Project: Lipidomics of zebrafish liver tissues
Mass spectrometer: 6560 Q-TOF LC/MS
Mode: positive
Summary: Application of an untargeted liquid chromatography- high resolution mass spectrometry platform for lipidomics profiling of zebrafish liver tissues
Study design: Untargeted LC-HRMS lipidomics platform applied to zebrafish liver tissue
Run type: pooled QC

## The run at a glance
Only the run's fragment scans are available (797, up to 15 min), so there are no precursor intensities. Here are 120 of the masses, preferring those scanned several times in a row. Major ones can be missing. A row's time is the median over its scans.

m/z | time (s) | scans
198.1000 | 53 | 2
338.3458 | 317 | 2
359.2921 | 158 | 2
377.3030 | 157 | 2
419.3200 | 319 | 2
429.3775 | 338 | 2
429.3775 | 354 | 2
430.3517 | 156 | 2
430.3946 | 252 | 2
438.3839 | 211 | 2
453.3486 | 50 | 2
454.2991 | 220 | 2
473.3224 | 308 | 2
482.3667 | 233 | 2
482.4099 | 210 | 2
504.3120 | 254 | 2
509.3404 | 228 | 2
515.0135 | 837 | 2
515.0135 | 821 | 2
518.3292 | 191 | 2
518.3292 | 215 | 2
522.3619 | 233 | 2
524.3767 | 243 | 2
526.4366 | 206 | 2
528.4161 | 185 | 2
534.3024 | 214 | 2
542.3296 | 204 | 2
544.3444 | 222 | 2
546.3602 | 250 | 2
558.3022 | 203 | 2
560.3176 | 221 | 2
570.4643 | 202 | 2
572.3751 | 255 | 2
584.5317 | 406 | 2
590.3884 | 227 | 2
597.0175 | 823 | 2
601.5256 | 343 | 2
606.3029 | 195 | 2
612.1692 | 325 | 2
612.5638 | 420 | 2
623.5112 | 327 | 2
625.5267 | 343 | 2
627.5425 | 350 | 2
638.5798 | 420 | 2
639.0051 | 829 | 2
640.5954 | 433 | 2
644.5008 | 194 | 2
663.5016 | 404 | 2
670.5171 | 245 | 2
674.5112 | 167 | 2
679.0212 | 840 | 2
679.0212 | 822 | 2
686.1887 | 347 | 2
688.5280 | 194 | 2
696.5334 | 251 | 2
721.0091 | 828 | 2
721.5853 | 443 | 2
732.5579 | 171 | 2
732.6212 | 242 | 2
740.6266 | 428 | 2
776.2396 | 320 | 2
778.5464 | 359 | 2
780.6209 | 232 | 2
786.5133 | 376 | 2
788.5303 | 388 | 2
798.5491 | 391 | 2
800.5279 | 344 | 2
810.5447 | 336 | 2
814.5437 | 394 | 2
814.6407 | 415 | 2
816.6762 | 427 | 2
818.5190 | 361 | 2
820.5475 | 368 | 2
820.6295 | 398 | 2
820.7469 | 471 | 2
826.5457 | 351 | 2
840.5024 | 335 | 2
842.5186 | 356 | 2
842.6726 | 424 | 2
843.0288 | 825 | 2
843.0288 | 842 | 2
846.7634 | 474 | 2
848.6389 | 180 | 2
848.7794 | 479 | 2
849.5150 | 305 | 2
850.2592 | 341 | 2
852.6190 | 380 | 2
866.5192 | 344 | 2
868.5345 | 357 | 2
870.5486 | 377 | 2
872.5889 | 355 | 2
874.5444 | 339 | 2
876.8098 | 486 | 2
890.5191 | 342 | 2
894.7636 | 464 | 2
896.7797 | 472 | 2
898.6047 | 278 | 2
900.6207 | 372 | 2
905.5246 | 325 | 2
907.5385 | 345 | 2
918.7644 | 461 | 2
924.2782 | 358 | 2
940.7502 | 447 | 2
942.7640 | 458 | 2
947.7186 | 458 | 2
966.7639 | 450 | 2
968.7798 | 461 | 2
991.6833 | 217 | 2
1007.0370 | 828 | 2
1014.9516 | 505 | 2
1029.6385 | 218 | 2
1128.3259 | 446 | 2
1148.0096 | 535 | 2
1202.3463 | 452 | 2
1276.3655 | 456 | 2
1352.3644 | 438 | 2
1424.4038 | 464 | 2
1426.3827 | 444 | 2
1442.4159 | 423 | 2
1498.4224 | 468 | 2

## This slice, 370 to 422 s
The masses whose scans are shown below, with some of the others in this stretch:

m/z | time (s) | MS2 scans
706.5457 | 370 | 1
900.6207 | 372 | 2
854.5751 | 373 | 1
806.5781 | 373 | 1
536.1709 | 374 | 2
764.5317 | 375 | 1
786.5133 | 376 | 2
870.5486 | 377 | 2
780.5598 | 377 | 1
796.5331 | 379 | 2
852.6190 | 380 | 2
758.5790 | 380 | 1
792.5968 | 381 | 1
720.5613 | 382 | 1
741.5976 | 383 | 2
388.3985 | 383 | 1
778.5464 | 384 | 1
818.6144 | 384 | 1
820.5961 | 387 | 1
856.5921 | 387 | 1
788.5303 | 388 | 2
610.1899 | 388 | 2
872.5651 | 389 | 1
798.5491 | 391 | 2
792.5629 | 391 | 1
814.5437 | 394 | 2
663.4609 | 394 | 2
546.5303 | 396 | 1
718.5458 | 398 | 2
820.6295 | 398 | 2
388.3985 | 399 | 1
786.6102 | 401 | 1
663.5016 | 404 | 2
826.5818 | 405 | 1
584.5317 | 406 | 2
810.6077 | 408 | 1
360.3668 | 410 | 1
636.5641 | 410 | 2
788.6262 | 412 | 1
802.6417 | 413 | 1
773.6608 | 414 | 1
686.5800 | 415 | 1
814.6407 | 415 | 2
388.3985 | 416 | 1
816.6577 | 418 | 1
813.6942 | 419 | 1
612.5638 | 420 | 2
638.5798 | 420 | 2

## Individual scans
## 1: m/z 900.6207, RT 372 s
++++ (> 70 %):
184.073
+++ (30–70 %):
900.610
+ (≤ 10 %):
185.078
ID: A weak lead: PC 44:8;O2, C52H88NO10P, [M+H-H2O]+. This scan alone may not settle the call.
Peaks: 184.073 C5H15NO4P+; 900.610 C52H87NO9P+ precursor

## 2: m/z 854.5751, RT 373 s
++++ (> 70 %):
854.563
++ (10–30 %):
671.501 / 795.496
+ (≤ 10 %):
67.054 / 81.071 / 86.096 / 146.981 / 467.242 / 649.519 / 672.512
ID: C48H82NNaO8P+; most likely C48H82NO8P as [M+Na]+. No structure assigned.
Peaks: 67.054 C5H7+; 86.096 C5H12N+; 146.981 C2H5NaO4P+; 795.496 C45H73NaO8P+ (loss of C3H9N); 854.563 C48H82NNaO8P+ precursor

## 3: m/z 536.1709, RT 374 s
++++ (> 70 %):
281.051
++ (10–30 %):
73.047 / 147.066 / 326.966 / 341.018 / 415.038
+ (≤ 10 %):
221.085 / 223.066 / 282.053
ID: Likely siloxane background ion.

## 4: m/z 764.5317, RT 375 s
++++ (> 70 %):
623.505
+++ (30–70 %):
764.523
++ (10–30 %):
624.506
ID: PE 38:6, C43H74NO8P, [M+H]+; phosphatidylethanolamine by its class-specific fragments.
Peaks: 623.505 C41H67O4+; 764.523 C43H75NO8P+ precursor

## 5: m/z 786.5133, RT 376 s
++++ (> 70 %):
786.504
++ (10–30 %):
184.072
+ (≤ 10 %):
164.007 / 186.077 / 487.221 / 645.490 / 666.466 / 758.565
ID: Elutes with scan 4, and together they fit one molecule, C43H74NO8P, as [M+H]+ there and [M+Na]+ here. So this ion is probably C43H74NNaO8P+.
Peaks: 164.007 C2H8NNaO4P+; 487.221 C25H37NaO6P+; 786.504 C43H74NNaO8P+ precursor

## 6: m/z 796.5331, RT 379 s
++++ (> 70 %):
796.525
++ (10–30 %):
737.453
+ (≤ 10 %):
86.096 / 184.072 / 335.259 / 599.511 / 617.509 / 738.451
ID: Best ion formula, uncertain: C42H80KNO8P+.
Peaks: 86.096 C5H12N+; 335.259 C21H35O3+; 617.509 C39H69O5+; 737.453 C39H71KO8P+ (loss of C3H9N); 796.525 C42H80KNO8P+ precursor

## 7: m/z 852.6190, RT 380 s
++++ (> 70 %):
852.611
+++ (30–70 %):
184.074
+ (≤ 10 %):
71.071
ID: Likely the lipid PC 40:5;O (C48H86NO9P, [M+H]+).

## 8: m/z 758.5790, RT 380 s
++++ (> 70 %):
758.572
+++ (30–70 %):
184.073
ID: Likely the lipid PC 34:2 (C42H80NO8P, [M+H]+). This scan alone may not settle the call.
Peaks: 184.073 C5H15NO4P+; 758.572 C42H81NO8P+ precursor

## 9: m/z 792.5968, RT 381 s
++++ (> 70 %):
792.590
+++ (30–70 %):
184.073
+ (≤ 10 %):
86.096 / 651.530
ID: Lipid: PC O-38:6 (C46H82NO7P, [M+H]+).
Peaks: 86.096 C5H12N+; 184.073 C5H15NO4P+; 792.590 C46H83NO7P+ precursor

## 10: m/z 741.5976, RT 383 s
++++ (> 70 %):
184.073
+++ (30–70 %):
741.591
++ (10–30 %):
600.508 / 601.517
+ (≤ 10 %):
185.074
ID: Best ion formula, uncertain: C42H82N2O6P+.
Peaks: 184.073 C5H15NO4P+; 600.508 C35H71NO4P+; 741.591 C42H82N2O6P+ precursor

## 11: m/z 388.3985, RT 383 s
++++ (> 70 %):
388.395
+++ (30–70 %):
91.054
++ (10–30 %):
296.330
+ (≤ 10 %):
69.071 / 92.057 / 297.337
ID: [M]+ of C27H50N: N-Benzyldimethylstearyl ammonium, CCCCCCCCCCCCCCCCCC[N+](C)(C)Cc1ccccc1, or an isomer much like it.
Peaks: 69.071 C5H9+; 91.054 C7H7+; 296.330 C20H42N+ (loss of C7H8); 388.395 C27H50N+ precursor

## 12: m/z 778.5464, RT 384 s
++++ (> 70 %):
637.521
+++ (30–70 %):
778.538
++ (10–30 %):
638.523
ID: Lipid: PE 39:6 (C44H76NO8P, [M+H]+).
Peaks: 637.521 C42H69O4+; 778.538 C44H77NO8P+ precursor

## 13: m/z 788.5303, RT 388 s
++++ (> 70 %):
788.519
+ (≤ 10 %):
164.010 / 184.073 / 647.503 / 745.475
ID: Best ion formula, uncertain: C45H75NO8P+. Class: Glycerophospholipids.
Peaks: 164.010 C4H7NO4P+; 184.073 C5H15NO4P+; 647.503 C43H67O4+; 745.475 C43H70O8P+ (loss of C2H5N); 788.519 C45H75NO8P+ precursor

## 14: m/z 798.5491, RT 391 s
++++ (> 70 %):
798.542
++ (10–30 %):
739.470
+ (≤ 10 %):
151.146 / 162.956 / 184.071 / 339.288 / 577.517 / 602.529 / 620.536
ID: Likely the lipid PC 34:1 (C42H82NO8P, [M+K]+).
Peaks: 162.956 C2H5KO4P+; 339.288 C21H39O3+; 577.517 C37H69O4+; 739.470 C39H73KO8P+ (loss of C3H9N); 798.542 C42H82KNO8P+ precursor

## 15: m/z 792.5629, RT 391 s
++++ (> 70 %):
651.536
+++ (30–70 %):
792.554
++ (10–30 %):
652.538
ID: phosphatidylethanolamine; PE 40:6; C45H78NO8P; [M+H]+.
Peaks: 651.536 C43H71O4+; 792.554 C45H79NO8P+ precursor

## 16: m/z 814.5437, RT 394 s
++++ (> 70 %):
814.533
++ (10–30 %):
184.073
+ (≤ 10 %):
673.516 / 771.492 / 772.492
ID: Appears at about the same time as scan 15, and the two masses fit one molecule, C45H78NO8P, as [M+H]+ there and [M+Na]+ here. The ion is then C45H78NNaO8P+.
Peaks: 673.516 C43H70NaO4+; 771.492 C43H73NaO8P+ (loss of C2H5N); 772.492 C42H72NNaO8P+ (loss of C3H6); 814.533 C45H78NNaO8P+ precursor

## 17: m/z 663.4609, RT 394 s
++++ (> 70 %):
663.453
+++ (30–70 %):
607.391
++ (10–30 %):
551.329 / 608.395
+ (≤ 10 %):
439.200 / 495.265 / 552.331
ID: Likely Tris(2,4-di-tert-butylphenyl)phosphate, CC(C)(C)c1ccc(OP(=O)(Oc2ccc(C(C)(C)C)cc2C(C)(C)C)Oc2ccc(C(C)(C)C)cc2C(C)(C)C)c(C(C)(C)C)c1 (C42H63O4P, [M+H]+).
Chance of each structure for C42H63O4P [M+H]+: Tris(2,4-di-tert-butylphenyl)phosphate, CC(C)(C)c1ccc(OP(=O)(Oc2ccc(C(C)(C)C)cc2C(C)(C)C)Oc2ccc(C(C)(C)C)cc2C(C)(C)C)c(C(C)(C)C)c1 (0.88); something else (0.12)
Peaks: 439.200 C26H32O4P+; 495.265 C30H40O4P+; 551.329 C34H48O4P+; 607.391 C38H56O4P+ (loss of C4H8); 663.453 C42H64O4P+ precursor

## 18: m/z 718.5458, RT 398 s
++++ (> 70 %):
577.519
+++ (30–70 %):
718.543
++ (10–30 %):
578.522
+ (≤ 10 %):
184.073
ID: Ion formula C39H77NO8P+; adduct and structure open.
Peaks: 184.073 C5H15NO4P+; 577.519 C37H69O4+; 718.543 C39H77NO8P+ precursor

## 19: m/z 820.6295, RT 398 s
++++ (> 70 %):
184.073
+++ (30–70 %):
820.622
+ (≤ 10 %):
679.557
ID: [M+H]+ of PC O-40:6, C48H86NO7P (rule-based lipid annotation).
Peaks: 184.073 C5H15NO4P+; 820.622 C48H87NO7P+ precursor

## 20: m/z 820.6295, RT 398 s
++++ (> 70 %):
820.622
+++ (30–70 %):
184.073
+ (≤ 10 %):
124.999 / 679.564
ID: Level 3: PC O-40:6 | C48H86NO7P | [M+H]+.
Peaks: 124.999 C2H6O4P+; 184.073 C5H15NO4P+; 820.622 C48H87NO7P+ precursor

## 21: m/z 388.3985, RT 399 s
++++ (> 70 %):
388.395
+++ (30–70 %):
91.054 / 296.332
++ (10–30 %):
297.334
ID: [M]+ of C27H50N: N-Benzyldimethylstearyl ammonium, CCCCCCCCCCCCCCCCCC[N+](C)(C)Cc1ccccc1, or an isomer much like it.
Peaks: 91.054 C7H7+; 296.332 C20H42N+ (loss of C7H8); 388.395 C27H50N+ precursor

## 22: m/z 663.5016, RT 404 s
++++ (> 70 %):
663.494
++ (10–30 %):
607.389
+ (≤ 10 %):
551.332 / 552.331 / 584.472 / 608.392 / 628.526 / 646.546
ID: Ion formula C41H68NaO5+; adduct and structure open. This ion alone may not settle the call.

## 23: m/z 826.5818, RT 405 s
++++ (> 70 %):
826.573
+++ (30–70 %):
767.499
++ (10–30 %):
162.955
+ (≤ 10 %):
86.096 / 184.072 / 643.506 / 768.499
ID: Precursor loses C3H9N to 767.499. Low-mass fragments fit 86.096 C5H12N+.

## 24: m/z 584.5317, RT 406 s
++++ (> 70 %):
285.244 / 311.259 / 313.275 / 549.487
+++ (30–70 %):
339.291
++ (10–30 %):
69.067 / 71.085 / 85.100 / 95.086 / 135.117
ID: Ion formula C35H70NO5+; adduct and structure open. Class: Glycerolipids.
Peaks: 71.085 C5H11+; 85.100 C6H13+; 95.086 C7H11+; 135.117 C10H15+; 311.259 C19H35O3+; 313.275 C19H37O3+; 339.291 C21H39O3+; 549.487 C35H65O4+ (loss of H2O + NH3)

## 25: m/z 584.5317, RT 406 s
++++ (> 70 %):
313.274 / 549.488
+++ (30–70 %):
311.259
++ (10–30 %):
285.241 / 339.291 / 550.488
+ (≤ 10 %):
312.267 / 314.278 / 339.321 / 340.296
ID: Lipid: DG 32:1 (C35H66O5, [M+NH4]+).
Peaks: 285.241 C17H33O3+; 311.259 C19H35O3+; 312.267 C22H34N+; 313.274 C19H37O3+; 339.291 C21H39O3+; 549.488 C35H65O4+ (loss of H2O + NH3)

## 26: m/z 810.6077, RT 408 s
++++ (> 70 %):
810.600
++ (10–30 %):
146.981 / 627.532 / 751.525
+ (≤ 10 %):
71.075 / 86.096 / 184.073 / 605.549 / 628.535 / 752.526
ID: Ion formula C44H86NNaO8P+; adduct and structure open.
Peaks: 86.096 C5H12N+; 146.981 C2H5NaO4P+; 751.525 C41H77NaO8P+ (loss of C3H9N); 810.600 C44H86NNaO8P+ precursor

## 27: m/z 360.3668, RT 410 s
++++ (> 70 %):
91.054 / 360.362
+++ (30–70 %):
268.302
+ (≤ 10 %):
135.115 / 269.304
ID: [M]+ of C25H46N; a weak lead is Cetalkonium, CCCCCCCCCCCCCCCC[N+](C)(C)Cc1ccccc1 or something close to it. Class: Benzene and substituted derivatives. This scan alone may not settle the call.
Chance of each structure for C25H46N [M]+: Cetalkonium, CCCCCCCCCCCCCCCC[N+](C)(C)Cc1ccccc1 (0.25); something else (0.75)
Peaks: 91.054 C7H7+; 360.362 C25H46N+ precursor

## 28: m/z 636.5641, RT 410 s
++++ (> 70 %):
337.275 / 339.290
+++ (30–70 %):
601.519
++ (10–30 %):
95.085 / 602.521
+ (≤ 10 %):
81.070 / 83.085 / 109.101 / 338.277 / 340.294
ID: DG 18:1_18:2, C39H70O5, [M+NH4]+; diacylglycerol by its class-specific fragments. Chain lengths come from the fragments; sn-positions and double-bond positions are open.
Peaks: 81.070 C6H9+; 83.085 C6H11+; 95.085 C7H11+; 109.101 C8H13+; 337.275 C21H37O3+; 339.290 C21H39O3+; 601.519 C39H69O4+ (loss of H2O + NH3)

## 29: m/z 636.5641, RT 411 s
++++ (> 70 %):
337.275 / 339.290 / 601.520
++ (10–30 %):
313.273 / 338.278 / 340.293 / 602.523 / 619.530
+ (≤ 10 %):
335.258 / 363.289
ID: diacylglycerol; DG 18:1_18:2; C39H70O5; [M+NH4]+.
Peaks: 313.273 C19H37O3+; 335.258 C21H35O3+; 337.275 C21H37O3+; 339.290 C21H39O3+; 363.289 C23H39O3+; 601.520 C39H69O4+ (loss of H2O + NH3); 619.530 C39H71O5+ (loss of NH3)

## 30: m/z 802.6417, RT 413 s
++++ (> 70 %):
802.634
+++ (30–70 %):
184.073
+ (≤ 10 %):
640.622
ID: Lipid PC 37:1 (C45H88NO8P, [M+H]+); chains and positions are not fixed.
Peaks: 184.073 C5H15NO4P+; 640.622 C40H82NO4+; 802.634 C45H89NO8P+ precursor

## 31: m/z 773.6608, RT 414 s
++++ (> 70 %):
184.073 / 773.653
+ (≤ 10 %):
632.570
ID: Lipid SM 39:1;O2 (C44H89N2O6P, [M+H]+); chains and positions are not fixed.
Peaks: 184.073 C5H15NO4P+; 773.653 C44H90N2O6P+ precursor

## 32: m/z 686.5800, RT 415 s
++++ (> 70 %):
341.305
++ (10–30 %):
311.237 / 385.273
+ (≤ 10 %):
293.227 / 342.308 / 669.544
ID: diacylglycerol; DG 18:0_22:6; C43H72O5; [M+NH4]+.
Peaks: 293.227 C22H29+; 311.237 C22H31O+; 341.305 C21H41O3+; 385.273 C25H37O3+; 669.544 C43H73O5+ (loss of NH3)

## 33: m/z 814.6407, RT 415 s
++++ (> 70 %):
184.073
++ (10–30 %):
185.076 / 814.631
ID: PC 38:2, C46H88NO8P, [M+H]+; phosphatidylcholine by its class-specific fragments. Sum composition; the individual chains are not resolved.
Peaks: 184.073 C5H15NO4P+; 814.631 C46H89NO8P+ precursor

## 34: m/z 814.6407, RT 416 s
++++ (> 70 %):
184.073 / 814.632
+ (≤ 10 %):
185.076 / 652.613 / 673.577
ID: Level 3: PC 38:2 | C46H88NO8P | [M+H]+. Only the total of carbons and double bonds is known.
Peaks: 184.073 C5H15NO4P+; 673.577 C43H77O5+; 814.632 C46H89NO8P+ precursor

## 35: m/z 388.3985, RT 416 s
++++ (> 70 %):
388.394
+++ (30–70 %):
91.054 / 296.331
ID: [M]+ of C27H50N: N-Benzyldimethylstearyl ammonium, CCCCCCCCCCCCCCCCCC[N+](C)(C)Cc1ccccc1, or an isomer much like it. Class: Benzene and substituted derivatives.
Peaks: 91.054 C7H7+; 296.331 C20H42N+ (loss of C7H8); 388.394 C27H50N+ precursor

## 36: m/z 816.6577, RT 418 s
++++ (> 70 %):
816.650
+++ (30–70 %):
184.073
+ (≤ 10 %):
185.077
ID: C46H91NO8P+; most likely C46H90NO8P as [M+H]+. No structure assigned. Class: Glycerophospholipids.
Peaks: 184.073 C5H15NO4P+; 816.650 C46H91NO8P+ precursor

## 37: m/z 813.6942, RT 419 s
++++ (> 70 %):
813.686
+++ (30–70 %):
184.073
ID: C47H94N2O6P+; most likely C47H93N2O6P as [M+H]+. No structure assigned. Class: Sphingolipids.
Peaks: 184.073 C5H15NO4P+; 813.686 C47H94N2O6P+ precursor

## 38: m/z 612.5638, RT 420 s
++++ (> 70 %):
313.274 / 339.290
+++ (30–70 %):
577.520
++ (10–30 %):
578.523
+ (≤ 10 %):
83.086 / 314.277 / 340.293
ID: The fragments point to diacylglycerol: DG 16:0_18:1, C37H70O5, [M+NH4]+.
Peaks: 83.086 C6H11+; 313.274 C19H37O3+; 339.290 C21H39O3+; 577.520 C37H69O4+ (loss of H2O + NH3)

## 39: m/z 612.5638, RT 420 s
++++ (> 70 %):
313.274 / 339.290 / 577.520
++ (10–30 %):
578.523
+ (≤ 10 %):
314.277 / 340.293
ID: Level 3: DG 16:0_18:1 | C37H70O5 | [M+NH4]+.
Peaks: 313.274 C19H37O3+; 339.290 C21H39O3+; 577.520 C37H69O4+ (loss of H2O + NH3)

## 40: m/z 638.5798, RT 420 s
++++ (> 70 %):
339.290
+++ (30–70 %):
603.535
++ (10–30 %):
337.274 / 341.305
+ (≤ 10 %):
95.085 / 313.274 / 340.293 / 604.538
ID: Fragments are those of a diacylglycerol. Mass fits DG 18:1_18:1, C39H72O5, as [M+NH4]+.
Peaks: 95.085 C7H11+; 313.274 C19H37O3+; 337.274 C21H37O3+; 339.290 C21H39O3+; 341.305 C21H41O3+; 603.535 C39H71O4+ (loss of H2O + NH3)

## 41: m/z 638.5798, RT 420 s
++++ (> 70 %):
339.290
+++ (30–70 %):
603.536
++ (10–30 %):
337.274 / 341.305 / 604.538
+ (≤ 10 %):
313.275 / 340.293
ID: The fragments point to diacylglycerol: DG 18:1_18:1, C39H72O5, [M+NH4]+.
Peaks: 313.275 C19H37O3+; 337.274 C21H37O3+; 339.290 C21H39O3+; 341.305 C21H41O3+; 603.536 C39H71O4+ (loss of H2O + NH3)

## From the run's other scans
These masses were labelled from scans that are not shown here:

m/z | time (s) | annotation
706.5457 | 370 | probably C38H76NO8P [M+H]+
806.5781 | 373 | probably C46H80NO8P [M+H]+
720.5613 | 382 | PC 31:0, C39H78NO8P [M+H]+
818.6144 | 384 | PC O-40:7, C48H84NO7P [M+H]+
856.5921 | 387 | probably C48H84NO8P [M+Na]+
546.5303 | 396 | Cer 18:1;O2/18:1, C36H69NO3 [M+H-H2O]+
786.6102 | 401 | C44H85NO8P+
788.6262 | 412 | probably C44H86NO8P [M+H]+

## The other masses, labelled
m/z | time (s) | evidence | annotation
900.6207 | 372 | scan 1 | tentatively PC 44:8;O2, C52H88NO10P [M+H-H2O]+
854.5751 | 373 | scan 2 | probably C48H82NO8P [M+Na]+
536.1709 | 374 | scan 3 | probably a siloxane background ion
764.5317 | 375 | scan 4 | PE 38:6, C43H74NO8P [M+H]+
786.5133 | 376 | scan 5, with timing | probably [M+Na]+ of the molecule that gives 764.5317 (PE 38:6)
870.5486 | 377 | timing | probably [M+K]+ of the molecule that gives 854.5751 (C48H82NO8P)
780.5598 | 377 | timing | probably [M+Na]+ of the molecule that gives 758.5790 (likely PC 34:2)
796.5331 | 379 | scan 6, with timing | probably [M+K]+ of the molecule that gives 758.5790 (likely PC 34:2)
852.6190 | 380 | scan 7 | likely PC 40:5;O, C48H86NO9P [M+H]+
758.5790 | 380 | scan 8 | likely PC 34:2, C42H80NO8P [M+H]+
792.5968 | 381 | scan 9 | PC O-38:6, C46H82NO7P [M+H]+
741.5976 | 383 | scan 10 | tentatively C42H82N2O6P+
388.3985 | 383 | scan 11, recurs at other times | N-Benzyldimethylstearyl ammonium or an isomer, C27H50N [M]+, usually a lab contaminant (perhaps background, or a peak's tail)
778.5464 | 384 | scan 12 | PE 39:6, C44H76NO8P [M+H]+
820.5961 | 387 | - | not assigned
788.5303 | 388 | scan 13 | tentatively C45H75NO8P+
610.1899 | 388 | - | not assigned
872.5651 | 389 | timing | probably [M+K]+ of the molecule that gives 856.5921 (C48H84NO8P)
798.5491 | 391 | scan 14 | likely PC 34:1, C42H82NO8P [M+K]+
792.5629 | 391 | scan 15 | PE 40:6, C45H78NO8P [M+H]+
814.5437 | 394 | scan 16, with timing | probably [M+Na]+ of the molecule that gives 792.5629 (PE 40:6)
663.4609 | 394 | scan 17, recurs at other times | likely Tris(2,4-di-tert-butylphenyl)phosphate, C42H63O4P [M+H]+, usually a lab contaminant (perhaps background, or a peak's tail)
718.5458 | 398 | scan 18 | C39H77NO8P+
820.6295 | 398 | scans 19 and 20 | PC O-40:6, C48H86NO7P [M+H]+
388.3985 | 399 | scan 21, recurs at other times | N-Benzyldimethylstearyl ammonium or an isomer, C27H50N [M]+, usually a lab contaminant (perhaps background, or a peak's tail)
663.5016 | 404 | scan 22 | probably C41H68NaO5+
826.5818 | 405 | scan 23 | not assigned
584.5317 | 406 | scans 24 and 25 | DG 32:1, C35H66O5 [M+NH4]+
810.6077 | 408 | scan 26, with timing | probably [M+Na]+ of the molecule that gives 788.6262 (C44H86NO8P)
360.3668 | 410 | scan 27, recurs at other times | tentatively Cetalkonium or an isomer, C25H46N [M]+, usually a lab contaminant (perhaps background, or a peak's tail)
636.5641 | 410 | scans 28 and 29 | DG 18:1_18:2, C39H70O5 [M+NH4]+
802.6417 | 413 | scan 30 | PC 37:1, C45H88NO8P [M+H]+
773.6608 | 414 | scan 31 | SM 39:1;O2, C44H89N2O6P [M+H]+
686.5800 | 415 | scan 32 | DG 18:0_22:6, C43H72O5 [M+NH4]+
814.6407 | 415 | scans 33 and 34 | PC 38:2, C46H88NO8P [M+H]+
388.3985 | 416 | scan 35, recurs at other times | N-Benzyldimethylstearyl ammonium or an isomer, C27H50N [M]+, usually a lab contaminant (perhaps background, or a peak's tail)
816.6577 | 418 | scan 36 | probably C46H90NO8P [M+H]+
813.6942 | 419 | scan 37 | probably C47H93N2O6P [M+H]+
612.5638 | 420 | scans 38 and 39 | DG 16:0_18:1, C37H70O5 [M+NH4]+
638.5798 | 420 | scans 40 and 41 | DG 18:1_18:1, C39H72O5 [M+NH4]+

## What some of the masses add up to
- At 373 s, 2 masses probably come from one molecule, C48H82NO8P: 854.5751 [M+Na]+ and 870.5486 [M+K]+.
- At 375 s, 2 masses probably come from one molecule, PE 38:6 (C43H74NO8P): 764.5317 [M+H]+ and 786.5133 [M+Na]+.
- At 380 s, 3 masses probably come from one molecule, likely PC 34:2 (C42H80NO8P): 758.5790 [M+H]+, 780.5598 [M+Na]+ and 796.5331 [M+K]+.
- At 387 s, 2 masses probably come from one molecule, C48H84NO8P: 856.5921 [M+Na]+ and 872.5651 [M+K]+.
- At 391 s, 2 masses probably come from one molecule, PE 40:6 (C45H78NO8P): 792.5629 [M+H]+ and 814.5437 [M+Na]+.
- At 412 s, 2 masses probably come from one molecule, C44H86NO8P: 788.6262 [M+H]+ and 810.6077 [M+Na]+.